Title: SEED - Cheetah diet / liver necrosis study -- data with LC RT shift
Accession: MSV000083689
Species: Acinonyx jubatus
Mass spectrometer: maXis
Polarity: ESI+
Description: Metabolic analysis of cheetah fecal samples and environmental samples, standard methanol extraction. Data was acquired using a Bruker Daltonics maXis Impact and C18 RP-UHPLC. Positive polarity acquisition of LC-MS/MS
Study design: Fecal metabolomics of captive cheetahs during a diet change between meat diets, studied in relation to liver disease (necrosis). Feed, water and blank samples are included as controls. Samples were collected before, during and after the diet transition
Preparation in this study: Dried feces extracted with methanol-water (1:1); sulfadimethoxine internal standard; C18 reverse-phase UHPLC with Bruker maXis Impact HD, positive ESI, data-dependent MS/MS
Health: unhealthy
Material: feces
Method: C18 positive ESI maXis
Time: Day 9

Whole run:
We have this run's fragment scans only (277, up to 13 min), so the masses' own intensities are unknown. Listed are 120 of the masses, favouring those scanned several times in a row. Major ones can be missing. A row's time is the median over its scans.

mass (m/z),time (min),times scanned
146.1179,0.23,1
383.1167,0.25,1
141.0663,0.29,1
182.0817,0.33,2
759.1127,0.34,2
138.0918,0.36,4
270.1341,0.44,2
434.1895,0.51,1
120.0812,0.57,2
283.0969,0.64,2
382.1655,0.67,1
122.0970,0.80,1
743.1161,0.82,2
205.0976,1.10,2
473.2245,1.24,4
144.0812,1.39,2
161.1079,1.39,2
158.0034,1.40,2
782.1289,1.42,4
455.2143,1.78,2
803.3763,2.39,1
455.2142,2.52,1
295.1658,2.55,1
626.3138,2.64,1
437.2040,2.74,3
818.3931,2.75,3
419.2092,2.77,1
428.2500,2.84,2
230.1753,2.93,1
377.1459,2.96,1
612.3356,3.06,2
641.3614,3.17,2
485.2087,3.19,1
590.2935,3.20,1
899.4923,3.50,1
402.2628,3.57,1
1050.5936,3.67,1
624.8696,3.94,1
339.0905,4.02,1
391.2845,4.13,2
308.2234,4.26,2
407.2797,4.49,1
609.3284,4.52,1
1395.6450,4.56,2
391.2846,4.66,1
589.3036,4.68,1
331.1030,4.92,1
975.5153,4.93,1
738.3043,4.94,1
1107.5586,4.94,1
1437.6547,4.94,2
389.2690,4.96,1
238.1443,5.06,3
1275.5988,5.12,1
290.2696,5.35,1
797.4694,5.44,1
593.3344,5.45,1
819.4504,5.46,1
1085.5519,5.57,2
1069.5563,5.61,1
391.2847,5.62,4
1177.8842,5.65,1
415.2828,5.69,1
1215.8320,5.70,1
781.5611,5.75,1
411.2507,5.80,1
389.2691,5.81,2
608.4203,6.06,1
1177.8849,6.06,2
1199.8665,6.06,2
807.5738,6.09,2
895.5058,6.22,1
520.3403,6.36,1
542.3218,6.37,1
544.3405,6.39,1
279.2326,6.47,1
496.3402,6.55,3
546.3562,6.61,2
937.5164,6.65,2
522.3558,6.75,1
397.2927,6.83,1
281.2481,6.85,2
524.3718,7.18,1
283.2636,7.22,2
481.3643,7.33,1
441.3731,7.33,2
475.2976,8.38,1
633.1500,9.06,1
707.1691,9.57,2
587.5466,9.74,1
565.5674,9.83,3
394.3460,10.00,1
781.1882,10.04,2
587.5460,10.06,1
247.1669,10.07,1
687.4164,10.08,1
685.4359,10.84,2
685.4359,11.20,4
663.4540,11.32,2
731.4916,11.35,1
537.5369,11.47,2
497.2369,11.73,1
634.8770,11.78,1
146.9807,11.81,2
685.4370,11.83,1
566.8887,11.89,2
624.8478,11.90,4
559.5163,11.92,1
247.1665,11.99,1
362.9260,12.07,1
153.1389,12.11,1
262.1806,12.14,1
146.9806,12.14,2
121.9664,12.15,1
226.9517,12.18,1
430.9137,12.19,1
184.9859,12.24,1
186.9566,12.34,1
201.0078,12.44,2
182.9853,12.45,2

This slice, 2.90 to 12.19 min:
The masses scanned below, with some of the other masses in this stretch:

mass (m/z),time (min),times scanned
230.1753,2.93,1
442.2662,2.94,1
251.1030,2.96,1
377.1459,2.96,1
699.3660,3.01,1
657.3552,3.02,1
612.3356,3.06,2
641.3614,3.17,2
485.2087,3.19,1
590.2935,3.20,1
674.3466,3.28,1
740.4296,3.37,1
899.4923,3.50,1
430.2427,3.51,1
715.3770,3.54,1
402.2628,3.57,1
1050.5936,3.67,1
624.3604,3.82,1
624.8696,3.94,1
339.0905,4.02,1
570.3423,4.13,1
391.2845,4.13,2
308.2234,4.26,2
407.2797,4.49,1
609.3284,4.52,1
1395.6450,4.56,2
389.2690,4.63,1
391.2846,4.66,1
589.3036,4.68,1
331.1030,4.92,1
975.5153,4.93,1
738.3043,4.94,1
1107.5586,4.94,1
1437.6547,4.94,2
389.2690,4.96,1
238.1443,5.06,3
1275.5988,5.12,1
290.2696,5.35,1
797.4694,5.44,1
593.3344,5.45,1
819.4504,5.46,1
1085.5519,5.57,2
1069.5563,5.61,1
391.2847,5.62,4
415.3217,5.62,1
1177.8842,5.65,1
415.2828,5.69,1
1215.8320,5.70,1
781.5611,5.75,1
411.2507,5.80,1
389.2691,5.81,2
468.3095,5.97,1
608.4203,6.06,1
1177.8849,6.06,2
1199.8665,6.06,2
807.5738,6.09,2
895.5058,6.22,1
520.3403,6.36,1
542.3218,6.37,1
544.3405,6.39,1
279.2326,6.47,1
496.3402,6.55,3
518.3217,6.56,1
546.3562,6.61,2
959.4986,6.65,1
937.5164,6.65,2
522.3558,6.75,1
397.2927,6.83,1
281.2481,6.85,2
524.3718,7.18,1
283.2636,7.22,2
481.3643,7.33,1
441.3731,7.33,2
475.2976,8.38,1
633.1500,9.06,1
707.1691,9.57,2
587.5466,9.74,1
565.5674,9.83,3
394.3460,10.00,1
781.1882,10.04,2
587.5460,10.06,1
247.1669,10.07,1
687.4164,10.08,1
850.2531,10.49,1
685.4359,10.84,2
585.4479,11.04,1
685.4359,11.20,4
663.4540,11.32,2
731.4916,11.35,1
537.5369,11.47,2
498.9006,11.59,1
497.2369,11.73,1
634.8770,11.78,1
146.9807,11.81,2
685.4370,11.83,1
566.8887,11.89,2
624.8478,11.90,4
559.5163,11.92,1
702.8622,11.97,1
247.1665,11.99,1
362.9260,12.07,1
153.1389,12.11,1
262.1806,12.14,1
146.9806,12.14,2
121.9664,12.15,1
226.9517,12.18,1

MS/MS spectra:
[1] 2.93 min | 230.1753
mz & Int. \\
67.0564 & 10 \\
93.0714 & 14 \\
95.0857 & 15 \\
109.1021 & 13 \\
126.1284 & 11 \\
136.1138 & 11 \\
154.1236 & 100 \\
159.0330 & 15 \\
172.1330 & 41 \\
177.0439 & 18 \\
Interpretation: C12H24NO3+; most likely C12H23NO3 as [M+H]+. No structure assigned.
Peak assignments: m/z 95.0857 C7H11+ | m/z 109.1021 C8H13+ | m/z 126.1284 C8H16N+ | m/z 154.1236 C9H16NO+ (C3H8O2 lost) | m/z 172.1330 C9H18NO2+ (C3H6O lost)

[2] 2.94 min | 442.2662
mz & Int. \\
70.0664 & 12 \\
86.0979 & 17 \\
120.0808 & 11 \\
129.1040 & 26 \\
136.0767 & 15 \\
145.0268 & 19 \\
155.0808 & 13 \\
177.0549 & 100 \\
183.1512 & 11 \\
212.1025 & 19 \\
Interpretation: C20H36N5O6+; most likely C20H35N5O6 as [M+H]+. No structure assigned. Class: Polypeptides. A better scan would help confirm this.
Peak assignments: m/z 70.0664 C4H8N+ | m/z 120.0808 C8H10N+ | m/z 136.0767 C8H10NO+ | m/z 155.0808 C5H9N5O+• | m/z 177.0549 C10H9O3+

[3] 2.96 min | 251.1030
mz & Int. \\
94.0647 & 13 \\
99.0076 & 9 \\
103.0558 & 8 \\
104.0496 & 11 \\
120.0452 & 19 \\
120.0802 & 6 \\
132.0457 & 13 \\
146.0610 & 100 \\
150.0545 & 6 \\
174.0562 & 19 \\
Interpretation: Likely 2-acetamido-4-(2-aminophenyl)-4-oxobutanoic acid, CC(=O)NC(CC(=O)c1ccccc1N)C(=O)O (C12H14N2O4, [M+H]+). Class: Organooxygen compounds.
Structure candidates for C12H14N2O4 [M+H]+, most likely first: 0.83 2-acetamido-4-(2-aminophenyl)-4-oxobutanoic acid, CC(=O)NC(CC(=O)c1ccccc1N)C(=O)O | 0.17 other
Peak assignments: m/z 94.0647 C6H8N+ from *c1ccccc1N | m/z 99.0076 C4H3O3+ | m/z 104.0496 C7H6N+ | m/z 120.0452 C7H6NO+ from *C(=O)c1ccccc1N | m/z 120.0802 C8H10N+ | m/z 132.0457 C8H6NO+ | m/z 146.0610 C9H8NO+ | m/z 174.0562 C10H8NO2+ (C2H7NO2 lost)

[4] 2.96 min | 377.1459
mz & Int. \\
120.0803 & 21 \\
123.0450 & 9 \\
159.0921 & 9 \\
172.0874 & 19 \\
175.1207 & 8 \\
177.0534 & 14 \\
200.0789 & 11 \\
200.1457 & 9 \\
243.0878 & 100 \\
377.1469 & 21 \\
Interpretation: [M+H]+ of C17H20N4O6; best candidate, uncertain: Riboflavin, Cc1cc2nc3c(=O)[nH]c(=O)nc-3n(CC(O)C(O)C(O)CO)c2cc1C.
Structure candidates for C17H20N4O6 [M+H]+, most likely first: 0.64 Riboflavin, Cc1cc2nc3c(=O)[nH]c(=O)nc-3n(CC(O)C(O)C(O)CO)c2cc1C | 0.09 Cc1ccc2c(nc3c(=O)[nH]c(=O)nc-3n2CC(O)C(O)C(O)CO)c1C | 0.27 other
Peak assignments: m/z 120.0803 C8H10N+ | m/z 123.0450 C7H7O2+ | m/z 159.0921 C10H11N2+ | m/z 172.0874 C10H10N3+ | m/z 177.0534 C8H7N3O2+• | m/z 377.1469 precursor

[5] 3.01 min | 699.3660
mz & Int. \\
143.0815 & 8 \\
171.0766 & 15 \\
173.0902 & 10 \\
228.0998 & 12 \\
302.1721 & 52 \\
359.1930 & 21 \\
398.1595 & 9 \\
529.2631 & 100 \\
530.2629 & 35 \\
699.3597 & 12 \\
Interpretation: By mass alone: 171.0766 C7H11N2O3+, 143.0815 C6H11N2O2+. Formula: undetermined. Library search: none.

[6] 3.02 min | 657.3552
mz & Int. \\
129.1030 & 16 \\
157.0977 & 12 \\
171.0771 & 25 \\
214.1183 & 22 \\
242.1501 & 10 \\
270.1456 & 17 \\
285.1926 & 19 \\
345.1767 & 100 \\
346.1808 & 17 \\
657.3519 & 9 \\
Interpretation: Tentative composition C28H49N8O10+.
Peak assignments: m/z 129.1030 C6H13N2O+ | m/z 157.0977 C7H13N2O2+ | m/z 171.0771 C7H11N2O3+ | m/z 214.1183 C7H14N6O2+• | m/z 242.1501 C11H20N3O3+ | m/z 270.1456 C12H20N3O4+ | m/z 285.1926 C13H25N4O3+ | m/z 657.3519 precursor

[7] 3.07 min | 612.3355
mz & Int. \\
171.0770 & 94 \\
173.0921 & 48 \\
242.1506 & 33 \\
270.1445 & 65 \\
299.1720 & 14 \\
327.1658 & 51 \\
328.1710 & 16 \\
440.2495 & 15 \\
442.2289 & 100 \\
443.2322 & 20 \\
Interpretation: Tentative composition C27H46N7O9+.
Peak assignments: m/z 171.0770 C7H11N2O3+ | m/z 173.0921 C7H13N2O3+ | m/z 242.1506 C11H20N3O3+ | m/z 270.1445 C10H18N6O3+• | m/z 327.1658 C13H27O9+ | m/z 442.2289 C14H32N7O9+

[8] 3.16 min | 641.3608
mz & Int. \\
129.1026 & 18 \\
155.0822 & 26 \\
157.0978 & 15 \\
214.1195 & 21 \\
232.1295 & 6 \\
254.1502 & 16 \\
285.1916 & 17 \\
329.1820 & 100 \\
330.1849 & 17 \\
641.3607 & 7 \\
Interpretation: [M+H]+ of C28H48N8O9; a weak lead is CC(C)C(NC(=O)CN)C(=O)NCC(=O)NC(C(=O)N1CCCC1C(=O)NCC(=O)NC(C(=O)NCC(=O)O)C(C)C)C(C)C or something close to it.
Peak assignments: m/z 129.1026 C6H13N2O+ | m/z 155.0822 C7H11N2O2+ | m/z 157.0978 C7H13N2O2+ | m/z 214.1195 C9H16N3O3+ | m/z 232.1295 C9H18N3O4+ | m/z 254.1502 C12H20N3O3+ | m/z 285.1916 C11H23N7O2+• | m/z 641.3607 precursor

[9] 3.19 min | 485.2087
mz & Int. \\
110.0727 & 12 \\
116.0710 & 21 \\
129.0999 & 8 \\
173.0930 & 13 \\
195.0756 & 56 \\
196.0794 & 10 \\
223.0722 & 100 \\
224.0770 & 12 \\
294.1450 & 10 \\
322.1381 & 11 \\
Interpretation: By mass alone: 173.0930 C7H13N2O3+, 116.0710 C5H10NO2+. Formula: undetermined. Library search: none.

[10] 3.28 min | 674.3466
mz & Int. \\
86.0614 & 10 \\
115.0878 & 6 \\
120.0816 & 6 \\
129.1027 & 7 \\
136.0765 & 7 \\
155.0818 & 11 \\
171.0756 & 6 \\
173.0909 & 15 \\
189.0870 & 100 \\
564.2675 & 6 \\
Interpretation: By mass alone: 155.0818 C7H11N2O2+, 136.0765 C8H10NO+, 129.1027 C6H13N2O+, 120.0816 C8H10N+. Formula: undetermined. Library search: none.

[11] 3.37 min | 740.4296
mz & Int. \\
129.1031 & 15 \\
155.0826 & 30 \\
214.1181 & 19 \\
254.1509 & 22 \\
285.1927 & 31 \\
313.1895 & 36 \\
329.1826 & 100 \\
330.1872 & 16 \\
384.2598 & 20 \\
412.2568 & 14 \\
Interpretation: By mass alone: 155.0826 C7H11N2O2+, 129.1031 C6H13N2O+. Formula: undetermined. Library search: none.

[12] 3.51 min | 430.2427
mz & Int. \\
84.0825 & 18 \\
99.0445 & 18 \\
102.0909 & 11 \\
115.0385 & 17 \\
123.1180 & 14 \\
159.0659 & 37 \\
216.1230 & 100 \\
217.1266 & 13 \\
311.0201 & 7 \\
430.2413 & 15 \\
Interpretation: Tentative composition C21H36NO8+. A better scan would help confirm this.
Structure candidates for C21H35NO8 [M+H]+, most likely first: 0.20 COC(=O)CCC(=O)OCCN1C(C)(C)CC(OC(=O)CCC(=O)OC)CC1(C)C | 0.80 other
Peak assignments: m/z 99.0445 C5H7O2+ | m/z 102.0909 C5H12NO+ | m/z 115.0385 C5H7O3+ | m/z 123.1180 C9H15+ | m/z 159.0659 C7H11O4+ | m/z 216.1230 C10H18NO4+ | m/z 430.2413 precursor

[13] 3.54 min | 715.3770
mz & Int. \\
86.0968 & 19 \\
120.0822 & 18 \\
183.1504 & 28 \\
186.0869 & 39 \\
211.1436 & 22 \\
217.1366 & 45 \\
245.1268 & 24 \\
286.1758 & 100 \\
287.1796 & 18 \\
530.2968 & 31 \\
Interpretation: By mass alone: 86.0968 C5H12N+. Formula: undetermined. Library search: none.

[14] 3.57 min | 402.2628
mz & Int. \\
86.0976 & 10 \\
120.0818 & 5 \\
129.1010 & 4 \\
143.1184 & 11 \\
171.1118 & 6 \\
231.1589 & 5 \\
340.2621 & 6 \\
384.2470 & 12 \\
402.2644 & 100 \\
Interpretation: Tentative composition C24H36NO4+. A better scan would help confirm this.

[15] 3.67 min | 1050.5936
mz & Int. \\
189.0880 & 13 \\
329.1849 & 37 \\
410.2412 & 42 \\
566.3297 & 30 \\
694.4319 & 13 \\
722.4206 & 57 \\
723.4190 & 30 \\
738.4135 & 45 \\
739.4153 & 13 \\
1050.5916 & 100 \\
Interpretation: Formula: undetermined. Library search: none.

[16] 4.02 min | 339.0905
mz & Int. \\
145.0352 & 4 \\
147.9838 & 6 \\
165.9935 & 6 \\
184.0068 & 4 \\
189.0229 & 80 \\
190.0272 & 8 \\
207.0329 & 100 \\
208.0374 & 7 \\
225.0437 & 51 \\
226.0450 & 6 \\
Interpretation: Likely siloxane background ion.

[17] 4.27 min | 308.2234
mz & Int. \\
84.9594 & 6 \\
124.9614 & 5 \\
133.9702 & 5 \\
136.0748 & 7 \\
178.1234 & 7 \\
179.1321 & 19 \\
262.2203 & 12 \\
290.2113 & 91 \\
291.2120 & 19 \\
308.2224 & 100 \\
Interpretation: C18H30NO3+; most likely C18H29NO3 as [M+H]+. No structure assigned. A better scan would help confirm this.
Peak assignments: m/z 178.1234 C11H16NO+ | m/z 290.2113 C18H28NO2+ (H2O lost) | m/z 308.2224 precursor

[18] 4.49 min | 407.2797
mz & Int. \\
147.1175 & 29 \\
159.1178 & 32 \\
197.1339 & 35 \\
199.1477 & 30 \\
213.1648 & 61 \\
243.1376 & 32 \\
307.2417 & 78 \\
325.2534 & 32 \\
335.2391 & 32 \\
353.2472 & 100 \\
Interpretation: Likely 3-alpha-7-beta-12-keto, CC(CCC(=O)O)C1CCC2C3C(O)CC4CC(O)CCC4(C)C3CC(=O)C12C (C24H38O5, [M+H]+). Class: Steroids and steroid derivatives.
Structure candidates for C24H38O5 [M+H]+, most likely first: 0.78 3-alpha-7-beta-12-keto, CC(CCC(=O)O)C1CCC2C3C(O)CC4CC(O)CCC4(C)C3CC(=O)C12C | 0.03 CC(CCC(=O)O)C1CC(=O)C2C3CCC4CC(O)CCC4(C)C3CC(O)C12C | 0.19 other
Peak assignments: m/z 147.1175 C11H15+ | m/z 159.1178 C12H15+ | m/z 197.1339 C15H17+ | m/z 213.1648 C16H21+ | m/z 325.2534 C23H33O+ | m/z 335.2391 C24H31O+

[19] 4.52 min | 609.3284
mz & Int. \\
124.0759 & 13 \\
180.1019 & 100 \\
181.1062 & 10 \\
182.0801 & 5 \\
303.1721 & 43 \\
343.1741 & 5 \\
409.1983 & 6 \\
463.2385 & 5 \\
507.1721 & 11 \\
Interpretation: C33H45N4O7+; most likely C33H44N4O7 as [M+H]+. No structure assigned. Class: Tetrapyrroles and derivatives.
Peak assignments: m/z 124.0759 C7H10NO+ | m/z 180.1019 C10H14NO2+ | m/z 303.1721 C17H23N2O3+ | m/z 409.1983 C20H29N2O7+ | m/z 463.2385 C31H31N2O2+

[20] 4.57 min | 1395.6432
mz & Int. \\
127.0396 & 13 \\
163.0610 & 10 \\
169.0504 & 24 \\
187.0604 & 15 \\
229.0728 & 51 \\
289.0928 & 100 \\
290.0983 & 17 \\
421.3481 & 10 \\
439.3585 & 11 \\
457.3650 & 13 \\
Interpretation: Tentative composition C70H95N10O16S2+. This ion alone may not settle the call.
Peak assignments: m/z 127.0396 C6H7O3+ | m/z 187.0604 C8H11O5+

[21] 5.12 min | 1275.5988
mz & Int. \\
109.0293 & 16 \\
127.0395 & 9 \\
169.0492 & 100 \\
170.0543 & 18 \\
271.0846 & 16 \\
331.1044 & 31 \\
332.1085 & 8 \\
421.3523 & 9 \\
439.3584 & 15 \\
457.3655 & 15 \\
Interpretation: By mass alone: 127.0395 C6H7O3+, 109.0293 C6H5O2+. Formula: undetermined. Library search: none.

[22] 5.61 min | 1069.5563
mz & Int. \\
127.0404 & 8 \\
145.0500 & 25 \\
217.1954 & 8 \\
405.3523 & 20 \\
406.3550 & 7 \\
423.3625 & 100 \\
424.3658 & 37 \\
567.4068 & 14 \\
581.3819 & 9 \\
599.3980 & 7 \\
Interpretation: [M+H]+ of C54H84O21; probably Soyasaponin bg, CC1=C(O)C(=O)CC(OC2CC(C)(C)CC3C4=CCC5C6(C)CCC(OC7OC(C(=O)O)C(O)C(O)C7OC7OC(CO)C(O)C(O)C7OC7OC(C)C(O)C(O)C7O)C(C)(CO)C6CCC5(C)C4(C)CCC23C)O1 or a near isomer.
Peak assignments: m/z 145.0500 C6H9O4+ | m/z 217.1954 C16H25+ | m/z 405.3523 C30H45+ | m/z 423.3625 C30H47O+ | m/z 599.3980 C36H55O7+

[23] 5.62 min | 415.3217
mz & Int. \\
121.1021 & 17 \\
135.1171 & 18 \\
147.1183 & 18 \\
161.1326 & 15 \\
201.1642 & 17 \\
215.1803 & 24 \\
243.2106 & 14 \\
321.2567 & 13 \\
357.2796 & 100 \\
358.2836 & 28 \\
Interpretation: [M+H-2H2O]+ of C27H46O5; a weak lead is CC(CCC(=O)OCCCO)C1CCC2C3CCC4CC(O)CCC4(C)C3CC(O)C12C or something close to it. Class: Steroids and steroid derivatives.
Structure candidates, most likely first: 0.31 CC(CCC(=O)OCCCO)C1CCC2C3CCC4CC(O)CCC4(C)C3CC(O)C12C as [M+H-2H2O]+ | 0.14 CC(CCC(=O)OCCCO)C1CCC2C3C(O)CC4CC(O)CCC4(C)C3CCC12C as [M+H-2H2O]+ | 0.07 C=CCOC(=O)CCC(C)C1CCC2C3CCC4CC(O)CCC4(C)C3CC(O)C12C as [M+H-H2O]+ | 0.03 COCCOC(=O)CCC(C)C1CCC2C3CCC4CC(O)CCC4(C)C3CC(O)C12C as [M+H-2H2O]+ | 0.45 other
Peak assignments: m/z 121.1021 C9H13+ | m/z 135.1171 C10H15+ | m/z 147.1183 C11H15+ | m/z 161.1326 C12H17+ | m/z 201.1642 C15H21+ | m/z 215.1803 C16H23+ | m/z 243.2106 C18H27+ | m/z 357.2796 C24H37O2+ (C3H6O lost)

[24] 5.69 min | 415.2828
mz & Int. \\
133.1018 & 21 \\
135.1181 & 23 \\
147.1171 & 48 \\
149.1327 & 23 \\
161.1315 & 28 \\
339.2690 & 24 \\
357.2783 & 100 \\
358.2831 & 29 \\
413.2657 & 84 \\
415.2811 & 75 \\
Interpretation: [M+Na]+ of C24H40O4; probably Deoxycholic acid, CC(CCC(=O)O)C1CCC2C3CCC4CC(O)CCC4(C)C3CC(O)C12C or a near isomer.
Structure candidates for C24H40O4 [M+Na]+, most likely first: 0.38 Deoxycholic acid, CC(CCC(=O)O)C1CCC2C3CCC4CC(O)CCC4(C)C3CC(O)C12C | 0.08 ChenoDeoxyCholic acid, CC(CCC(=O)O)C1CCC2C3C(O)CC4CC(O)CCC4(C)C3CCC12C | 0.06 CC(CCC(=O)O)C1CCC2C3CCC4CC(O)CCC4(C)C3C(O)CC12C | 0.04 1beta,3alpha-Dihydroxy-5beta-cholan-24-oic Acid, CC(CCC(=O)O)C1CCC2C3CCC4CC(O)CC(O)C4(C)C3CCC12C | 0.03 Avideoxycholic acid, CC(CCC(=O)O)C1C(O)CC2C3CCC4CC(O)CCC4(C)C3CCC21C | 0.41 other
Peak assignments: m/z 133.1018 C10H13+ | m/z 135.1181 C10H15+ | m/z 147.1171 C11H15+ | m/z 149.1327 C11H17+ | m/z 339.2690 C24H35O+ | m/z 357.2783 C22H38NaO2+ (C2H2O2 lost) | m/z 415.2811 precursor

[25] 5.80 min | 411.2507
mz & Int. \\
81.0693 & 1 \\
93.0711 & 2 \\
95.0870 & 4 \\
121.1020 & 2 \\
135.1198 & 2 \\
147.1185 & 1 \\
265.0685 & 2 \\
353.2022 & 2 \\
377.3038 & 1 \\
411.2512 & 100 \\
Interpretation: Ion formula C24H36NaO4+; adduct and structure open. A better scan would help confirm this.

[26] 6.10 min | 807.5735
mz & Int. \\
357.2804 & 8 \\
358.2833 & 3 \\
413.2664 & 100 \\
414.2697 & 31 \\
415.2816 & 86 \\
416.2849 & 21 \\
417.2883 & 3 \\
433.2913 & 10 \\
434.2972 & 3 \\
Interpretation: Ion formula C48H80NaO8+; adduct and structure open.

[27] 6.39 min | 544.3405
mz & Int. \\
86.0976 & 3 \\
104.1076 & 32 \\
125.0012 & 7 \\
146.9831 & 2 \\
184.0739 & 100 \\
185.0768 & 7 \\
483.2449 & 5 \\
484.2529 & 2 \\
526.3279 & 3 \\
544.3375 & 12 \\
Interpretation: Tentative composition C26H52NNaO7P+. This ion alone may not settle the call.
Peak assignments: m/z 104.1076 C5H14NO+ | m/z 125.0012 C2H6O4P+ | m/z 544.3375 precursor

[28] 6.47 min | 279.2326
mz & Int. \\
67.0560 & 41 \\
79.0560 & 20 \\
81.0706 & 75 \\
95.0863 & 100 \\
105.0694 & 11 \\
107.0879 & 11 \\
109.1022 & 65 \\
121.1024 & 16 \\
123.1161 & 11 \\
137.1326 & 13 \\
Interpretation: Probably FA 18:3, C18H30O2, as [M+H]+.
Peak assignments: m/z 81.0706 C6H9+ | m/z 95.0863 C7H11+ | m/z 105.0694 C8H9+ | m/z 109.1022 C8H13+ | m/z 121.1024 C9H13+ | m/z 137.1326 C10H17+

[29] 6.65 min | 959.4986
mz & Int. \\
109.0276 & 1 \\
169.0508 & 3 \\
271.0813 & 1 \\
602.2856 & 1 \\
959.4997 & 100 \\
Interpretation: C49H76NaO17+; most likely C49H76O17 as [M+Na]+. No structure assigned. This ion alone may not settle the call.
Peak assignments: m/z 169.0508 C8H9O4+ | m/z 271.0813 C12H15O7+ | m/z 959.4997 precursor

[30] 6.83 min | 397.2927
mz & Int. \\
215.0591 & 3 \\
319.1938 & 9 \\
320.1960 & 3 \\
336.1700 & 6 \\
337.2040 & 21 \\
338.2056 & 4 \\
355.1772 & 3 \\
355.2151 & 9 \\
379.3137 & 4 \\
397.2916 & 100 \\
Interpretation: Ion formula C21H42NaO5+; adduct and structure open. This ion alone may not settle the call.

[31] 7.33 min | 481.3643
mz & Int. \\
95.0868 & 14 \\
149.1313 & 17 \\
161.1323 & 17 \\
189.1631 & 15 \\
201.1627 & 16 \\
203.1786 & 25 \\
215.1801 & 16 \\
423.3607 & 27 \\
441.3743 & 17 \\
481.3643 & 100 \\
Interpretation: C30H50NaO3+; most likely C30H50O3 as [M+Na]+. No structure assigned.
Peak assignments: m/z 95.0868 C7H11+ | m/z 161.1323 C12H17+ | m/z 215.1801 C16H23+ | m/z 423.3607 C28H48NaO+ (C2H2O2 lost) | m/z 441.3743 C30H49O2+ (HNaO lost) | m/z 481.3643 precursor

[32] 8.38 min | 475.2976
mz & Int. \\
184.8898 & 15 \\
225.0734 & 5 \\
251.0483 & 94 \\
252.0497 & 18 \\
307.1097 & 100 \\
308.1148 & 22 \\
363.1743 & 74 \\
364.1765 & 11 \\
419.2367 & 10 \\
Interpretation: C28H44O4P+; most likely C28H43O4P as [M+H]+. No structure assigned. Class: Organic phosphoric acids and derivatives.
Peak assignments: m/z 251.0483 C12H12O4P+ | m/z 307.1097 C16H20O4P+ | m/z 363.1743 C20H28O4P+ | m/z 419.2367 C24H36O4P+ (C4H8 lost)

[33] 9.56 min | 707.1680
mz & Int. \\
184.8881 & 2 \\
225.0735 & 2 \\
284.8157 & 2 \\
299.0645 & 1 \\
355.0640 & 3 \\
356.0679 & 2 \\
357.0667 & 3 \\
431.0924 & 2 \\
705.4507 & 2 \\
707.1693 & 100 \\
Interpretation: Likely siloxane background ion. A better scan would help confirm this.

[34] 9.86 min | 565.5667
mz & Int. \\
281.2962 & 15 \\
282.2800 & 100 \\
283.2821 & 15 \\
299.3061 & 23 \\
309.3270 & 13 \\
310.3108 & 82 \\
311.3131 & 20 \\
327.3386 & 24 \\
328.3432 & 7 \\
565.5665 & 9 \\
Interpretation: [M+H]+ of C36H72N2O2; probably N-[2-(hexadecanoylamino)ethyl]octadecanamide, CCCCCCCCCCCCCCCCCC(=O)NCCNC(=O)CCCCCCCCCCCCCCC or a near isomer. Class: Fatty Acyls.
Peak assignments: m/z 281.2962 C18H37N2+ | m/z 282.2800 C18H36NO+ | m/z 299.3061 C18H39N2O+ | m/z 309.3270 C20H41N2+ | m/z 310.3108 C20H40NO+ | m/z 327.3386 C20H43N2O+ | m/z 565.5665 precursor

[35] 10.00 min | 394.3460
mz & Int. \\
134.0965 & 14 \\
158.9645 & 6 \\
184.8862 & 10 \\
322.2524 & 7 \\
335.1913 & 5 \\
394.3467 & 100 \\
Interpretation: Ion formula C28H44N+; adduct and structure open. A better scan would help confirm this.

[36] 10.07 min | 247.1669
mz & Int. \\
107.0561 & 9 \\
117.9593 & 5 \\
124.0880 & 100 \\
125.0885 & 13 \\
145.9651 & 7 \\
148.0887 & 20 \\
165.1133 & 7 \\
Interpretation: Tentative composition C12H19N6+. The call may need more than this one scan.
Peak assignments: m/z 124.0880 C6H10N3+ | m/z 165.1133 C8H13N4+ (C4H6N2 lost)

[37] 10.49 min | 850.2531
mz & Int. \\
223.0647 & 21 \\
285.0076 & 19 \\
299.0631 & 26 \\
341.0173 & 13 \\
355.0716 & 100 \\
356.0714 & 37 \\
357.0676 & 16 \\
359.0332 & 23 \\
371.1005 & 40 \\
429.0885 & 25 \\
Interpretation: Likely siloxane background ion.

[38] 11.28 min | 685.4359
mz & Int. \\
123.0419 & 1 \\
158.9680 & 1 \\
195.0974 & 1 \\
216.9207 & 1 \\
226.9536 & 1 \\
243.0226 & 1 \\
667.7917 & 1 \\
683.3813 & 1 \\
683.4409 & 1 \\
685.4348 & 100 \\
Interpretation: Ion formula C42H63NaO4P+; adduct and structure open. This ion alone may not settle the call.

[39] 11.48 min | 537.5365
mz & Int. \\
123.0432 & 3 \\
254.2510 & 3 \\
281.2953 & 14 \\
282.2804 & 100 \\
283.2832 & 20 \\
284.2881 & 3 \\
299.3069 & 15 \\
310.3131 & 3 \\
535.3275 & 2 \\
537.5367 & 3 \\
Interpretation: C34H69N2O2+; most likely C34H68N2O2 as [M+H]+. No structure assigned. A better scan would help confirm this.
Structure candidates for C34H68N2O2 [M+H]+, most likely first: 0.32 N-[2-(hexadecanoylamino)ethyl]hexadecanamide, CCCCCCCCCCCCCCCC(=O)NCCNC(=O)CCCCCCCCCCCCCCC | 0.05 2-hexyl-N-[2-(2-hexyldecanoylamino)ethyl]decanamide, CCCCCCCCC(CCCCCC)C(=O)NCCNC(=O)C(CCCCCC)CCCCCCCC | 0.63 other
Peak assignments: m/z 281.2953 C18H37N2+ | m/z 282.2804 C18H36NO+ | m/z 299.3069 C18H39N2O+ | m/z 537.5367 precursor

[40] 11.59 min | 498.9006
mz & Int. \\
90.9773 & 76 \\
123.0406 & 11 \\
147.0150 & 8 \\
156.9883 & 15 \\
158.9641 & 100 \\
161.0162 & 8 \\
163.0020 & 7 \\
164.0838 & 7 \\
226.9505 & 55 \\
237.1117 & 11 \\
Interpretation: Likely salt cluster ion.

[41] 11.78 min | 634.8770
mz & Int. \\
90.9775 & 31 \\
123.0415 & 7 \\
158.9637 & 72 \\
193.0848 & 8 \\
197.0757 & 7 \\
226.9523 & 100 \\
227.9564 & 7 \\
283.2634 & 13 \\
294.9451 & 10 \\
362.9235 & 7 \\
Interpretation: Likely salt cluster ion.

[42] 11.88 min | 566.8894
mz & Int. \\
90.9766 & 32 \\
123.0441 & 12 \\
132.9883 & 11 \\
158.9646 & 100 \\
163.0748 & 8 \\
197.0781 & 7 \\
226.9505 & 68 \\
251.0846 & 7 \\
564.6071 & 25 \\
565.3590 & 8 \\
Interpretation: Likely salt cluster ion.

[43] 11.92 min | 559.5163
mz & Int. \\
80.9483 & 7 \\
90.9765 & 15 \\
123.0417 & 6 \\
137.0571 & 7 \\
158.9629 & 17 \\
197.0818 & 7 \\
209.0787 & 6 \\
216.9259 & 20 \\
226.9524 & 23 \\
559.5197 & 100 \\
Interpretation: Likely inorganic or metal-containing ion.

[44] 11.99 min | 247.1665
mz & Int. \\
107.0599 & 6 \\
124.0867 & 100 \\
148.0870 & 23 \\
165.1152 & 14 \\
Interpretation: Tentative composition C12H19N6+.
Peak assignments: m/z 107.0599 C6H7N2+ | m/z 124.0867 C6H10N3+ | m/z 148.0870 C8H10N3+ (C4H9N3 lost)

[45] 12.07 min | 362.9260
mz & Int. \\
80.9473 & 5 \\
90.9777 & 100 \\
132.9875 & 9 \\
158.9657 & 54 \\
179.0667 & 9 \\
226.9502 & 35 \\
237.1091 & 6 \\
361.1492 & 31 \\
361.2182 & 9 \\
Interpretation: Likely salt cluster ion.

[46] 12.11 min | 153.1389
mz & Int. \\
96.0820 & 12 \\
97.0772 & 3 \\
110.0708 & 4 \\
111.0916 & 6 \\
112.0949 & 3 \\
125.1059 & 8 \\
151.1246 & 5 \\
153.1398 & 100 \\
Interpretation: Ion formula C9H17N2+; adduct and structure open. A better scan would help confirm this.

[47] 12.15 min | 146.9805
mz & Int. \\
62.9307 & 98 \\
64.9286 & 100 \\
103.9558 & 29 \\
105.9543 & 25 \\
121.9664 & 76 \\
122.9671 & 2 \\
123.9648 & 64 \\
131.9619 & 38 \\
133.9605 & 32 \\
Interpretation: Likely inorganic or metal-containing ion.

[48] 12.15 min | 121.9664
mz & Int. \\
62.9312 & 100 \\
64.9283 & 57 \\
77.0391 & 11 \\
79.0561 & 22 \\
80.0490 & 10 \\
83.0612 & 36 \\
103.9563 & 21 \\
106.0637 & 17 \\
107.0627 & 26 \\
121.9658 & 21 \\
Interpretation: Likely inorganic or metal-containing ion.

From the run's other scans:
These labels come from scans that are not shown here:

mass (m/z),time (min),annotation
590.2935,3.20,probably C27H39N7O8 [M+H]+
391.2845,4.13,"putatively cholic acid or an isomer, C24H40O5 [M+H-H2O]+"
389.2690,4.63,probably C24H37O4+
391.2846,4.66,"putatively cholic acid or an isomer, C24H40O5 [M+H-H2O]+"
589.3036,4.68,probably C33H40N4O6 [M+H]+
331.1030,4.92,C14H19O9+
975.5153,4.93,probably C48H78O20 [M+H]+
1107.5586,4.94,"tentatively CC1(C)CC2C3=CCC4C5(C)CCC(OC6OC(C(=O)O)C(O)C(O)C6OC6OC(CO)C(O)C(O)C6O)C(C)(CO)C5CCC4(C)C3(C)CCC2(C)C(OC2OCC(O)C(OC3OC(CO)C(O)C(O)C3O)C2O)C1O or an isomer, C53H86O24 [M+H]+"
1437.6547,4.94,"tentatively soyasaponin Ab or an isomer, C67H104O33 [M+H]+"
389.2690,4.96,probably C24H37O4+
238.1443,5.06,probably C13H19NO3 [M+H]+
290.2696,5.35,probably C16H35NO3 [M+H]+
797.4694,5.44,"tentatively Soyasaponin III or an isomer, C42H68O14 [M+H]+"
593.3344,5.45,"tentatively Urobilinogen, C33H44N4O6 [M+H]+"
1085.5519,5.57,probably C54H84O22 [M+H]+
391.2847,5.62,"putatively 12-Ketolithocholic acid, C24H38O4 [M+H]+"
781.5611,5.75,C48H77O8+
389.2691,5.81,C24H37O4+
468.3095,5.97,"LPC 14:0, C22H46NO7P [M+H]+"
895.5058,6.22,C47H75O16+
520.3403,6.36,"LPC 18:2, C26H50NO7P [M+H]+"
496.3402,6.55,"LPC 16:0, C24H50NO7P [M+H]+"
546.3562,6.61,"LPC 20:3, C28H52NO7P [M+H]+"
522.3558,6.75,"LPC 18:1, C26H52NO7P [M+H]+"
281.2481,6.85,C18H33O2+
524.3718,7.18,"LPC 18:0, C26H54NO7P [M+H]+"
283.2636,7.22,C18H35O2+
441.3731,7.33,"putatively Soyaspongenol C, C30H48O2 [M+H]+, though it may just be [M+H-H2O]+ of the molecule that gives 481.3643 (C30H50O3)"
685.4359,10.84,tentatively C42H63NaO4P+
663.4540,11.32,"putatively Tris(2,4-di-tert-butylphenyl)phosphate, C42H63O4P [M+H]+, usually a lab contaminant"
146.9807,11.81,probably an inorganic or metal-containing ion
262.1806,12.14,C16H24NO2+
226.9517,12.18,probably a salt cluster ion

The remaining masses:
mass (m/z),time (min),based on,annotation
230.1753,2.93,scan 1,probably C12H23NO3 [M+H]+
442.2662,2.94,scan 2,probably C20H35N5O6 [M+H]+
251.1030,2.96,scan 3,"likely 2-acetamido-4-(2-aminophenyl)-4-oxobutanoic acid, C12H14N2O4 [M+H]+"
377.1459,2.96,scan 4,"tentatively Riboflavin, C17H20N4O6 [M+H]+"
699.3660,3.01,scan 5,unknown
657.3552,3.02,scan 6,tentatively C28H49N8O10+
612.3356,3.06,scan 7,tentatively C27H46N7O9+
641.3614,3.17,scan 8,"tentatively CC(C)C(NC(=O)CN)C(=O)NCC(=O)NC(C(=O)N1CCCC1C(=O)NCC(=O)NC(C(=O)NCC(=O)O)C(C)C)C(C)C or an isomer, C28H48N8O9 [M+H]+"
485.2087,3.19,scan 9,unknown
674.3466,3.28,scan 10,unknown
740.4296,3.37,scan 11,unknown
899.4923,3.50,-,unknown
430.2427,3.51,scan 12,tentatively C21H36NO8+
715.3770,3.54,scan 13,unknown
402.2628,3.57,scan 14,tentatively C24H36NO4+
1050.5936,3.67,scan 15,unknown
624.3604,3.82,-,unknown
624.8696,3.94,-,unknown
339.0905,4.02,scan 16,probably a siloxane background ion
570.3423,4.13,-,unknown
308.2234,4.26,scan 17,probably C18H29NO3 [M+H]+
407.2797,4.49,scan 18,"likely 3-alpha-7-beta-12-keto, C24H38O5 [M+H]+"
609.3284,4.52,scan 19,probably C33H44N4O7 [M+H]+
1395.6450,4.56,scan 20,tentatively C70H95N10O16S2+
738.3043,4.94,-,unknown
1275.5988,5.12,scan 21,unknown
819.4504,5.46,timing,probably [M+Na]+ of the molecule that gives 797.4694 (tentatively Soyasaponin III or an isomer)
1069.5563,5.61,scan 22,"likely Soyasaponin bg or an isomer, C54H84O21 [M+H]+"
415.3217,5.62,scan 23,"tentatively CC(CCC(=O)OCCCO)C1CCC2C3CCC4CC(O)CCC4(C)C3CC(O)C12C or an isomer, C27H46O5 [M+H-2H2O]+"
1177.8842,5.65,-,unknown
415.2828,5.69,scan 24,"likely Deoxycholic acid or an isomer, C24H40O4 [M+Na]+"
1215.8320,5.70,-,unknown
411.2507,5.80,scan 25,probably C24H36NaO4+
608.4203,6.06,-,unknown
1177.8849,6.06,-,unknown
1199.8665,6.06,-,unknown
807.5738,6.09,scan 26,probably C48H80NaO8+
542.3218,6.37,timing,probably [M+Na]+ of the molecule that gives 520.3403 (LPC 18:2)
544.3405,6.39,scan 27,tentatively C26H52NNaO7P+
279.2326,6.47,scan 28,"likely FA 18:3, C18H30O2 [M+H]+"
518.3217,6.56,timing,probably [M+Na]+ of the molecule that gives 496.3402 (LPC 16:0)
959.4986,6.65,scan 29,probably C49H76O17 [M+Na]+
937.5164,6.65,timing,probably [M+H]+ of the molecule that gives 959.4986 (C49H76O17)
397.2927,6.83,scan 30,probably C21H42NaO5+
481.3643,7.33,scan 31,probably C30H50O3 [M+Na]+
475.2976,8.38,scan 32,probably C28H43O4P [M+H]+
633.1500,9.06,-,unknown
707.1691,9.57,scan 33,probably a siloxane background ion
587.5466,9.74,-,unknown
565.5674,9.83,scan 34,"likely N-[2-(hexadecanoylamino)ethyl]octadecanamide or an isomer, C36H72N2O2 [M+H]+, usually a lab contaminant"
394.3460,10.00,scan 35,probably C28H44N+
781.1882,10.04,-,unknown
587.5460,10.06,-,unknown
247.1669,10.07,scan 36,tentatively C12H19N6+
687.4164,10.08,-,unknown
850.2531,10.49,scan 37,probably a siloxane background ion
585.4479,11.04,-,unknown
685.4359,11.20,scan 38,probably C42H63NaO4P+
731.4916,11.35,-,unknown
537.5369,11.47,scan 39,probably C34H68N2O2 [M+H]+
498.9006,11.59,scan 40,probably a salt cluster ion
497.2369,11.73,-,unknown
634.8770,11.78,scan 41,probably a salt cluster ion
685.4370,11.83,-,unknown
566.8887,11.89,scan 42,probably a salt cluster ion
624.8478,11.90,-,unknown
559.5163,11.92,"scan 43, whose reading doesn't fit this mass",unknown
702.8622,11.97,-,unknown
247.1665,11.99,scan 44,tentatively C12H19N6+
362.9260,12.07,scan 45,probably a salt cluster ion
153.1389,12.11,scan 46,probably C9H17N2+
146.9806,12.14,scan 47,probably an inorganic or metal-containing ion
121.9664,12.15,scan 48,probably an inorganic or metal-containing ion

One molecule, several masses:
- At 5.44 min, 2 masses probably come from one molecule, tentatively Soyasaponin III or an isomer (C42H68O14): 797.4694 [M+H]+ and 819.4504 [M+Na]+.
- At 6.36 min, 2 masses probably come from one molecule, LPC 18:2 (C26H50NO7P): 520.3403 [M+H]+ and 542.3218 [M+Na]+.
- At 6.55 min, 2 masses probably come from one molecule, LPC 16:0 (C24H50NO7P): 496.3402 [M+H]+ and 518.3217 [M+Na]+.
- At 6.65 min, 2 masses probably come from one molecule, C49H76O17: 959.4986 [M+Na]+ and 937.5164 [M+H]+.